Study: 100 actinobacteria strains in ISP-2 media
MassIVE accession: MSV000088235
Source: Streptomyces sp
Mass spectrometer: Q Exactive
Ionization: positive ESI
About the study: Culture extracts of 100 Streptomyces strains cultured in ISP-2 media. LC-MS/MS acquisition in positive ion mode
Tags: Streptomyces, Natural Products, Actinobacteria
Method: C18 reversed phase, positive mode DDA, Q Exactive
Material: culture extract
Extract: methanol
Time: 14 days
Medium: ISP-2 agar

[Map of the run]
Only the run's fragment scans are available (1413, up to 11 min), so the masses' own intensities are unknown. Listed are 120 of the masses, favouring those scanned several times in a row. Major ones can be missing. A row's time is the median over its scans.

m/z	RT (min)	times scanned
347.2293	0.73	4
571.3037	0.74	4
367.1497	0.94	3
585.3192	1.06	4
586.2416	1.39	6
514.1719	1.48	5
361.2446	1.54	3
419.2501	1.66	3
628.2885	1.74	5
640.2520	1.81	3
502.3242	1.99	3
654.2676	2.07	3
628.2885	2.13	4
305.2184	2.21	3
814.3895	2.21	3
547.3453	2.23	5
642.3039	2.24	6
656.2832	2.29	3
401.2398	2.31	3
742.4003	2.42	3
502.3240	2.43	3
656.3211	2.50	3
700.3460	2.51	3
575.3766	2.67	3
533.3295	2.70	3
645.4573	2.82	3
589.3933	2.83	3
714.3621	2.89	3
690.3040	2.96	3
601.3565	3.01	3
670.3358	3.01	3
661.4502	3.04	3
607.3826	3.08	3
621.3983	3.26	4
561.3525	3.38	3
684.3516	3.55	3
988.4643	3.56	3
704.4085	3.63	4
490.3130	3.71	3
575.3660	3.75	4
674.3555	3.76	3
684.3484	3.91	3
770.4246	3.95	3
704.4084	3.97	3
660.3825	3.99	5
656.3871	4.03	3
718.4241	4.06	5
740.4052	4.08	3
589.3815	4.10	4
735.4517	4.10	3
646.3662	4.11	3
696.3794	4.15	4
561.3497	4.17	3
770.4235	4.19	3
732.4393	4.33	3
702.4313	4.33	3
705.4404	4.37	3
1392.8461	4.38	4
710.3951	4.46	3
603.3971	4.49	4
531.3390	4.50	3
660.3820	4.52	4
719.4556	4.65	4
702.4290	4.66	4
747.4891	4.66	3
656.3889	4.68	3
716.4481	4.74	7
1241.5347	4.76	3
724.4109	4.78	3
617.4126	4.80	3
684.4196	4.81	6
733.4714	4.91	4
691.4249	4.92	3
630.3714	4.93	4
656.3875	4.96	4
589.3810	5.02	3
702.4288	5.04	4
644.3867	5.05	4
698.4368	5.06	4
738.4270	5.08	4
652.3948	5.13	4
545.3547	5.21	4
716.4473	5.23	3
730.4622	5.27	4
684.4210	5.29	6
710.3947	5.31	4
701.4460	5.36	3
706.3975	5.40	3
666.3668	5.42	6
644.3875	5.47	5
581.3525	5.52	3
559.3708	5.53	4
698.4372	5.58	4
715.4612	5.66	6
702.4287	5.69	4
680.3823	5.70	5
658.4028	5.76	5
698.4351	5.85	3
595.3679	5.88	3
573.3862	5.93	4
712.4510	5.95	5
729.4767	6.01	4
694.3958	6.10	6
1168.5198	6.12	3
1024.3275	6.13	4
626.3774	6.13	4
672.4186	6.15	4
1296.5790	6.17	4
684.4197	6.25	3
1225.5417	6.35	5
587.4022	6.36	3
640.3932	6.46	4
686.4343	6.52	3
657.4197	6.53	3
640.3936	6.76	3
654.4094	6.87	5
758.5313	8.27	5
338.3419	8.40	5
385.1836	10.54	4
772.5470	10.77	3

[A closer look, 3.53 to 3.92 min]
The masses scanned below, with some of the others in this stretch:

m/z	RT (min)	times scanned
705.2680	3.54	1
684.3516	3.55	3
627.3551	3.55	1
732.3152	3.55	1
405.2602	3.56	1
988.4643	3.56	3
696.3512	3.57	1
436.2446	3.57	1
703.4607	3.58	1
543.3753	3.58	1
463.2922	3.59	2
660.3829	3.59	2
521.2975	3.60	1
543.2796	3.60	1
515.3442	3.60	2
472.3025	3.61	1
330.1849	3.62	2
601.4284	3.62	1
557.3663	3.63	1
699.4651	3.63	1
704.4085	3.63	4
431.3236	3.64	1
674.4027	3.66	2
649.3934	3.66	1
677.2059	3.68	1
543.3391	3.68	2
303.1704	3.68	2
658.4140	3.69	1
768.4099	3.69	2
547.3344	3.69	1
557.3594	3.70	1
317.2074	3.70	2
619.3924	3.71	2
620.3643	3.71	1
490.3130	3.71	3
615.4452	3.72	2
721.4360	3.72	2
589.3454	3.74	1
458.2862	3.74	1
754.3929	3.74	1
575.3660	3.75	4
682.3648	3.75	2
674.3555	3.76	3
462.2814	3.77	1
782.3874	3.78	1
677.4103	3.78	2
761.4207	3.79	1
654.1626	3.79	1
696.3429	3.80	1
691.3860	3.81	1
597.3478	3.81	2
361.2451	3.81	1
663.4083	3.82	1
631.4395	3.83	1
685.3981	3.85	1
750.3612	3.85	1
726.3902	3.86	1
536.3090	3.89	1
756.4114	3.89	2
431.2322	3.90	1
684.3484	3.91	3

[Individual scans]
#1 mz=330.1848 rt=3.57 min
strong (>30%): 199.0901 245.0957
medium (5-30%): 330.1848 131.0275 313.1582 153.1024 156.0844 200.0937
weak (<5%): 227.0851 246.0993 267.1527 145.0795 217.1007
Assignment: Best ion formula, uncertain: C15H28N3O3S+. (p = 0.81).
Peak formulas, by exact mass:
m/z 131.0275 C4H7N2OS+
m/z 153.1024 C8H13N2O+
m/z 156.0844 C8H14NS+
m/z 199.0901 C9H15N2OS+
m/z 227.0851 C10H15N2O2S+
m/z 245.0957 C10H17N2O3S+
m/z 313.1582 C15H25N2O3S+
m/z 330.1848 precursor

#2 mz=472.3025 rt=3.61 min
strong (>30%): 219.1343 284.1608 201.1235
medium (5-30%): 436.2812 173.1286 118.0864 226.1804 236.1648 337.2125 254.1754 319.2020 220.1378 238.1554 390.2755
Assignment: C23H42N3O7+; most likely C23H41N3O7 as [M+H]+. No structure assigned. (p = 0.96).
Peak formulas, by exact mass:
m/z 118.0864 C5H12NO2+
m/z 173.1286 C8H17N2O2+
m/z 219.1343 C9H19N2O4+
m/z 226.1804 C13H24NO2+
m/z 236.1648 C14H22NO2+
m/z 238.1554 C12H20N3O2+
m/z 254.1754 C14H24NO3+
m/z 284.1608 C13H22N3O4+
m/z 337.2125 C18H29N2O4+
m/z 390.2755 C22H36N3O3+
m/z 436.2812 C23H38N3O5+

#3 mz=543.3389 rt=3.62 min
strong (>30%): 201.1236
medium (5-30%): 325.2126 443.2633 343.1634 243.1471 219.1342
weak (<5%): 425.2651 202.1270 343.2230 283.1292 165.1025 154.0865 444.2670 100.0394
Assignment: Best ion formula, uncertain: C26H47N4O8+. (p = 0.51).
Peak formulas, by exact mass:
m/z 219.1342 C9H19N2O4+
m/z 283.1292 C13H19N2O5+
m/z 325.2126 C17H29N2O4+
m/z 343.1634 C16H25NO7+•
m/z 343.2230 C17H31N2O5+
m/z 425.2651 C22H37N2O6+

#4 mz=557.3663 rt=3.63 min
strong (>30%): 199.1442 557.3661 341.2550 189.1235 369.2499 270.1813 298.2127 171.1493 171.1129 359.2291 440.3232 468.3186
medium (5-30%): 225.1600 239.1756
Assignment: C26H49N6O7+; most likely C26H48N6O7 as [M+H]+. No structure assigned. (p = 0.89).
Peak formulas, by exact mass:
m/z 171.1129 C8H15N2O2+
m/z 171.1493 C9H19N2O+
m/z 189.1235 C8H17N2O3+
m/z 199.1442 C10H19N2O2+
m/z 225.1600 C12H21N2O2+
m/z 239.1756 C13H23N2O2+
m/z 270.1813 C13H24N3O3+
m/z 298.2127 C15H28N3O3+
m/z 341.2550 C17H33N4O3+
m/z 359.2291 C16H31N4O5+
m/z 369.2499 C18H33N4O4+
m/z 440.3232 C22H42N5O4+
m/z 468.3186 C23H42N5O5+
m/z 557.3661 precursor

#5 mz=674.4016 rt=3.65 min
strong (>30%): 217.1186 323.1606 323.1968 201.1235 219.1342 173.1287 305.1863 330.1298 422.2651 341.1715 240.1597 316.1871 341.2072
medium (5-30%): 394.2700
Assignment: No confident match or formula.

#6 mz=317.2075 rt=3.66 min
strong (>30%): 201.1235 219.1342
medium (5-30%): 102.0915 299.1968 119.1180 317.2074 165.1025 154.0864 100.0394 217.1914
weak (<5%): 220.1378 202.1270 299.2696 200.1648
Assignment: C15H29N2O5+; most likely C15H28N2O5 as [M+H]+. No structure assigned. (p = 0.99).
Peak formulas, by exact mass:
m/z 100.0394 C4H6NO2+
m/z 102.0915 C5H12NO+
m/z 119.1180 C5H15N2O+
m/z 154.0864 C8H12NO2+
m/z 165.1025 C9H13N2O+
m/z 217.1914 C11H25N2O2+
m/z 219.1342 C9H19N2O4+
m/z 299.1968 C15H27N2O4+
m/z 317.2074 precursor

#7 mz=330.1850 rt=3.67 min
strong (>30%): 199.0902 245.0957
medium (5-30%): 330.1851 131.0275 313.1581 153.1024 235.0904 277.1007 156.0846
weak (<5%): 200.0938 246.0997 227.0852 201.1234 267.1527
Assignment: Best ion formula, uncertain: C15H28N3O3S+. (p = 0.81).
Peak formulas, by exact mass:
m/z 131.0275 C4H7N2OS+
m/z 153.1024 C8H13N2O+
m/z 156.0846 C8H14NS+
m/z 199.0902 C9H15N2OS+
m/z 235.0904 C12H15N2OS+
m/z 245.0957 C10H17N2O3S+
m/z 313.1581 C15H25N2O3S+
m/z 330.1851 precursor

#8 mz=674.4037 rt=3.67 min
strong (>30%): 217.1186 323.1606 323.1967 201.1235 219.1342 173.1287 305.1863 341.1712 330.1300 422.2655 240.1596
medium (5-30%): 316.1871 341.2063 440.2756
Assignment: Unassigned.

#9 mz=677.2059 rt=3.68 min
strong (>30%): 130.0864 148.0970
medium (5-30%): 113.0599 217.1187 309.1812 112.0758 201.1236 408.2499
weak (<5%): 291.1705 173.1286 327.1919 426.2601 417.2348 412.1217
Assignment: Fragments with one fitting formula: 148.0970 C6H14NO3+, 130.0864 C6H12NO2+, 113.0599 C6H9O2+, 112.0758 C6H10NO+.

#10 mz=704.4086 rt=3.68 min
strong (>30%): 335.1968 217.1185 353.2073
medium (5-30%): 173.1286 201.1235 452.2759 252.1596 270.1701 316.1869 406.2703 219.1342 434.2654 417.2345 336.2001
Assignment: Fragments with one fitting formula: 173.1286 C8H17N2O2+. Tentative formulas, best first: C32H58N5O12+, score 0.09.

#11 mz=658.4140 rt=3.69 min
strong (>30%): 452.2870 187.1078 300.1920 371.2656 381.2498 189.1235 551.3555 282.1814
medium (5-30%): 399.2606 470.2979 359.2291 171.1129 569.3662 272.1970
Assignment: C30H56N7O9+; most likely C30H55N7O9 as [M+H]+. No structure assigned. (p = 0.98). Likely class: Carboxylic acids and derivatives.
Peak formulas, by exact mass:
m/z 171.1129 C8H15N2O2+
m/z 187.1078 C8H15N2O3+
m/z 189.1235 C8H17N2O3+
m/z 272.1970 C13H26N3O3+
m/z 282.1814 C14H24N3O3+
m/z 359.2291 C16H31N4O5+
m/z 371.2656 C18H35N4O4+
m/z 470.2979 C22H40N5O6+
m/z 551.3555 C27H47N6O6+
m/z 569.3662 C27H49N6O7+

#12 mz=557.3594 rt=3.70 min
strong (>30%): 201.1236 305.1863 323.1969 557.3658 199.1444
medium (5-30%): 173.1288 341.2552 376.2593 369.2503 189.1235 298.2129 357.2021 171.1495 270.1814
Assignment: Fragments with one fitting formula: 171.1495 C9H19N2O+. Tentative formulas, best first: C32H49N2O6+, score 0.21.

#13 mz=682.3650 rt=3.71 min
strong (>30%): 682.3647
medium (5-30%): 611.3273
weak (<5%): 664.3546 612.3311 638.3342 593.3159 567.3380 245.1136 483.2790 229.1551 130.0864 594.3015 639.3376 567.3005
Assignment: Best ion formula, uncertain: C30H53N5NaO11+. This ion alone may not settle the call. (p = 0.78).
Peak formulas, by exact mass:
m/z 130.0864 C6H12NO2+
m/z 638.3342 C28H49N5NaO10+
m/z 664.3546 C30H51N5NaO10+
m/z 682.3647 precursor

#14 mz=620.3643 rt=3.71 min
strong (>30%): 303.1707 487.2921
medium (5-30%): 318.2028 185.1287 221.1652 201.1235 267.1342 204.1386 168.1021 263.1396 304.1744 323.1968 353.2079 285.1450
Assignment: C31H50N5O8+; most likely C31H49N5O8 as [M+H]+. No structure assigned. (p = 0.93).
Peak formulas, by exact mass:
m/z 168.1021 C9H14NO2+
m/z 185.1287 C9H17N2O2+
m/z 204.1386 C13H18NO+
m/z 221.1652 C13H21N2O+
m/z 263.1396 C14H19N2O3+
m/z 267.1342 C13H19N2O4+
m/z 285.1450 C13H21N2O5+
m/z 303.1707 C17H23N2O3+
m/z 318.2028 C14H28N3O5+
m/z 323.1968 C17H27N2O4+
m/z 353.2079 C18H29N2O5+
m/z 487.2921 C26H39N4O5+

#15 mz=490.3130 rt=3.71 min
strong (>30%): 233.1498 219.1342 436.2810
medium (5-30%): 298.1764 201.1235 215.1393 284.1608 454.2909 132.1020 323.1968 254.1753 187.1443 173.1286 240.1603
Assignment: Mass differences fit 2 H2O to 454.2909, 3 H2O to 436.2810. Fragments with one fitting formula: 173.1286 C8H17N2O2+, 132.1020 C6H14NO2+. Tentative formulas, best first: C23H44N3O8+, score 0.15.

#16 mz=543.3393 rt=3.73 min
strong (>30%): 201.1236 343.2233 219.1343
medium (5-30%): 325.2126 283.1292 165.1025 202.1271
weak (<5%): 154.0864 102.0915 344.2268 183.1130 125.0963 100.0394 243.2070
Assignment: Best ion formula, uncertain: C26H47N4O8+. (p = 0.51).
Peak formulas, by exact mass:
m/z 102.0915 C5H12NO+
m/z 154.0864 C8H12NO2+
m/z 165.1025 C9H13N2O+
m/z 219.1343 C9H19N2O4+
m/z 283.1292 C13H19N2O5+
m/z 325.2126 C17H29N2O4+
m/z 343.2233 C17H31N2O5+

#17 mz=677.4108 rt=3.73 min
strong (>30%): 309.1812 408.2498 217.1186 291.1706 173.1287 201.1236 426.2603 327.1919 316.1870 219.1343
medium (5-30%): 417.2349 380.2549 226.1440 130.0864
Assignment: Fragments with one fitting formula: 130.0864 C6H12NO2+.

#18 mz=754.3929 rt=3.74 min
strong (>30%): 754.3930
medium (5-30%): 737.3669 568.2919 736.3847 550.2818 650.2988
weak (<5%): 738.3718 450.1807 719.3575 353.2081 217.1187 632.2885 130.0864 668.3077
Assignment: Mass differences fit NH3 to 737.3669, H2O to 736.3847, H2O + NH3 to 719.3575. Fragments with one fitting formula: 130.0864 C6H12NO2+.

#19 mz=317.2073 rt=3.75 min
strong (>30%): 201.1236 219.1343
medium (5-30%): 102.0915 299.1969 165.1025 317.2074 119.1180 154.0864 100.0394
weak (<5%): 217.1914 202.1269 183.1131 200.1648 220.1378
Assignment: C15H29N2O5+; most likely C15H28N2O5 as [M+H]+. No structure assigned. (p = 0.99).
Peak formulas, by exact mass:
m/z 100.0394 C4H6NO2+
m/z 102.0915 C5H12NO+
m/z 119.1180 C5H15N2O+
m/z 154.0864 C8H12NO2+
m/z 165.1025 C9H13N2O+
m/z 183.1131 C9H15N2O2+
m/z 217.1914 C11H25N2O2+
m/z 219.1343 C9H19N2O4+
m/z 299.1969 C15H27N2O4+
m/z 317.2074 precursor

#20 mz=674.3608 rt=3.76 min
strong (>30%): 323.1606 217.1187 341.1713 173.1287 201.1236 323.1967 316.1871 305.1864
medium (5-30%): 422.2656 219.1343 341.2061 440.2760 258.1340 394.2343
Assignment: No confident match or formula.

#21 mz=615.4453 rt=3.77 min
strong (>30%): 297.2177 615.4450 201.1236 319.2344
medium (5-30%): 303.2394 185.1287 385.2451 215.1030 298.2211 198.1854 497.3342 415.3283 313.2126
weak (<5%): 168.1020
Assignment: Not annotated.

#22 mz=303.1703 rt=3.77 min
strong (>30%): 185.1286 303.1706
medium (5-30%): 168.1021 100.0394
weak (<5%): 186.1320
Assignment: Composition C17H23N2O3+; not identified further. (p = 0.91). Likely class: Benzene and substituted derivatives. Possibly formed in the source.
Peak formulas, by exact mass:
m/z 100.0394 C4H6NO2+
m/z 168.1021 C9H14NO2+
m/z 185.1286 C9H17N2O2+
m/z 303.1706 precursor

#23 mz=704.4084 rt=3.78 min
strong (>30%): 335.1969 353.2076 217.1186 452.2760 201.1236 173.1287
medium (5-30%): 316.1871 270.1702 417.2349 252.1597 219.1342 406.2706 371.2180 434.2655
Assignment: Unassigned.

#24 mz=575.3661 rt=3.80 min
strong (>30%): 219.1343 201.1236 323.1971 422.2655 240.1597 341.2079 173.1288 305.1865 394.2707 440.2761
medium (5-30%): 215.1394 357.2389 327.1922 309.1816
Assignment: C27H51N4O9+; most likely C27H50N4O9 as [M+H]+. No structure assigned. (p = 0.91).
Peak formulas, by exact mass:
m/z 173.1288 C8H17N2O2+
m/z 215.1394 C10H19N2O3+
m/z 219.1343 C9H19N2O4+
m/z 240.1597 C13H22NO3+
m/z 305.1865 C17H25N2O3+
m/z 309.1816 C16H25N2O4+
m/z 323.1971 C17H27N2O4+
m/z 327.1922 C16H27N2O5+
m/z 341.2079 C17H29N2O5+
m/z 357.2389 C18H33N2O5+
m/z 394.2707 C21H36N3O4+
m/z 422.2655 C24H38O6+•
m/z 440.2761 C22H38N3O6+

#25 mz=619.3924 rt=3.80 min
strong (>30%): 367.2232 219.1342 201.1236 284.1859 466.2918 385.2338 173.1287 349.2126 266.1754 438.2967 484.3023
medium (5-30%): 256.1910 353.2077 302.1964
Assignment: Unassigned.

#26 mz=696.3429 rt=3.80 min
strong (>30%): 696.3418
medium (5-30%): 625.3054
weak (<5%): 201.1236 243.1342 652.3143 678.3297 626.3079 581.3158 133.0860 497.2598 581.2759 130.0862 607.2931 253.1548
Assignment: C37H43FN9O4+ fits the precursor's mass; [M+H]+ of C37H42FN9O4. Structure not assigned.
Peak formulas, by exact mass:
m/z 130.0862 C6H12NO2+
m/z 652.3143 C35H39FN9O3+
m/z 678.3297 C37H41FN9O3+
m/z 696.3418 precursor

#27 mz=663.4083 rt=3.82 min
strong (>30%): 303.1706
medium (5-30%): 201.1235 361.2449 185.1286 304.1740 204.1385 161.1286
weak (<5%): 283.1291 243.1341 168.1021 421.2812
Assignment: C33H55N6O8+; most likely C33H54N6O8 as [M+H]+. No structure assigned. (p = 0.98).
Chance of each structure for C33H54N6O8 [M+H]+:
CC(=O)NCCCCCN(O)C(=O)CCC(=O)NCCCCCN(O)C(=O)CCC(=O)NCCCCCNC(=O)Cc1ccccc1 (in silico) 0.10
none of these 0.90
Peak formulas, by exact mass:
m/z 161.1286 C7H17N2O2+
m/z 185.1286 C9H17N2O2+
m/z 204.1385 C13H18NO+
m/z 303.1706 C17H23N2O3+
m/z 361.2449 C16H33N4O5+

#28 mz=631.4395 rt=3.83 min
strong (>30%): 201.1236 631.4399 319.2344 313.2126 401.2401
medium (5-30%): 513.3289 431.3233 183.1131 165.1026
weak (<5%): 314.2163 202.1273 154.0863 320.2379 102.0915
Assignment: Best ion formula, uncertain: C30H59N6O8+. (p = 0.51).
Peak formulas, by exact mass:
m/z 165.1026 C9H13N2O+
m/z 183.1131 C9H15N2O2+
m/z 319.2344 C14H31N4O4+
m/z 401.2401 C18H33N4O6+
m/z 431.3233 C21H43N4O5+
m/z 513.3289 C25H45N4O7+
m/z 631.4399 precursor

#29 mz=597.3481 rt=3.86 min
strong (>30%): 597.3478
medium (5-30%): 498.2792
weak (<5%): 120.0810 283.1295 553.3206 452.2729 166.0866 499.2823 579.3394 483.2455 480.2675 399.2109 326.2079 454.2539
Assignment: Elutes with scan 24, and the two masses fit one molecule, C27H50N4O9, as [M+H]+ there and [M+Na]+ here. The ion is then C27H50N4NaO9+.
Peak formulas, by exact mass:
m/z 120.0810 C8H10N+
m/z 166.0866 C9H12NO2+
m/z 452.2729 C21H39N3NaO6+
m/z 480.2675 C22H39N3NaO7+
m/z 579.3394 C27H48N4NaO8+
m/z 597.3478 precursor

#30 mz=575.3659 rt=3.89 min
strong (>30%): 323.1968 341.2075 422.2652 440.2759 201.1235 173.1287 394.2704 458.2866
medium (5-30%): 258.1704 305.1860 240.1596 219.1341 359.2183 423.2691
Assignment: C27H51N4O9+; most likely C27H50N4O9 as [M+H]+. No structure assigned. (p = 0.93).
Peak formulas, by exact mass:
m/z 173.1287 C8H17N2O2+
m/z 219.1341 C9H19N2O4+
m/z 240.1596 C13H22NO3+
m/z 258.1704 C13H24NO4+
m/z 305.1860 C17H25N2O3+
m/z 323.1968 C17H27N2O4+
m/z 341.2075 C17H29N2O5+
m/z 359.2183 C17H31N2O6+
m/z 394.2704 C21H36N3O4+
m/z 422.2652 C24H38O6+•
m/z 440.2759 C22H38N3O6+
m/z 458.2866 C22H40N3O7+

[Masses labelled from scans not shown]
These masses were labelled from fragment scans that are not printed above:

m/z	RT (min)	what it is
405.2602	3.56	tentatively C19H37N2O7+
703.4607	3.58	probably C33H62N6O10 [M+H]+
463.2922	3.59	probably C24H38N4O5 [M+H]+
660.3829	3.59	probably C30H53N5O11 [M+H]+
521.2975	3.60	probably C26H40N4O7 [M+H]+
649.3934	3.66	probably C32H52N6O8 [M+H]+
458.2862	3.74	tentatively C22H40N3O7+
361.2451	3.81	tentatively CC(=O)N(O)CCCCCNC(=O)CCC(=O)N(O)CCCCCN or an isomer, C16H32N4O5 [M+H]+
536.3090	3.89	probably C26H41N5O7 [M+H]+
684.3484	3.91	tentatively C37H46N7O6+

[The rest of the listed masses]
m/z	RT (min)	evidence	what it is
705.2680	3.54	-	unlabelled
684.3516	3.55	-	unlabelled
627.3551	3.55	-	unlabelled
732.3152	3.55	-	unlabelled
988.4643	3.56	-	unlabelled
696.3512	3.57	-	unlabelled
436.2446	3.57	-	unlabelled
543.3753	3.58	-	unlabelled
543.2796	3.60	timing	probably [M+Na]+ of the molecule that gives 521.2975 (C26H40N4O7)
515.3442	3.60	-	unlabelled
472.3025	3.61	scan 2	probably C23H41N3O7 [M+H]+
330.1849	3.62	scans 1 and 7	tentatively C15H28N3O3S+
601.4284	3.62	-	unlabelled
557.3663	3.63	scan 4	probably C26H48N6O7 [M+H]+
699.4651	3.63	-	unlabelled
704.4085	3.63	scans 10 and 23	unlabelled
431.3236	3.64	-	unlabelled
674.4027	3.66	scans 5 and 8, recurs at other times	unlabelled (perhaps background, or a peak's tail)
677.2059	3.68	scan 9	unlabelled
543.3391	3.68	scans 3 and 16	tentatively C26H47N4O8+
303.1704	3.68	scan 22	C17H23N2O3+
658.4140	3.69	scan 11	probably C30H55N7O9 [M+H]+
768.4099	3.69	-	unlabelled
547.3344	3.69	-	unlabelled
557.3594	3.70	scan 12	unlabelled
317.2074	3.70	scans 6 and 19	probably C15H28N2O5 [M+H]+
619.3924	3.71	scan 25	unlabelled
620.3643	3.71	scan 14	probably C31H49N5O8 [M+H]+
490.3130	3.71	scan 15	unlabelled
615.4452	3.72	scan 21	unlabelled
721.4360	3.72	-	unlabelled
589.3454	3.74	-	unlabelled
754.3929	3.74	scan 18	unlabelled
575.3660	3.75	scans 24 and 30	probably C27H50N4O9 [M+H]+
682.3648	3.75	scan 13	tentatively C30H53N5NaO11+
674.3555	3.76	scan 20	unlabelled
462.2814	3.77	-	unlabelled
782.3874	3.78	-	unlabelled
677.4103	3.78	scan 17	unlabelled
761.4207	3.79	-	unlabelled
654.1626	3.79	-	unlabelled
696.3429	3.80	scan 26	probably C37H42FN9O4 [M+H]+
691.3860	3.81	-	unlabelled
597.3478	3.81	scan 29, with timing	probably [M+Na]+ of the molecule that gives 575.3660 (C27H50N4O9)
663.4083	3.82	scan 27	probably C33H54N6O8 [M+H]+
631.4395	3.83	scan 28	tentatively C30H59N6O8+
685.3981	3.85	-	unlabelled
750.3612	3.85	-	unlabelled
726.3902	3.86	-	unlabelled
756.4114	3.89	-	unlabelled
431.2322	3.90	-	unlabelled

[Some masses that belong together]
- At 3.60 min, 2 masses probably come from one molecule, C26H40N4O7: 521.2975 [M+H]+ and 543.2796 [M+Na]+.
- At 3.75 min, 2 masses probably come from one molecule, C27H50N4O9: 575.3660 [M+H]+ and 597.3478 [M+Na]+.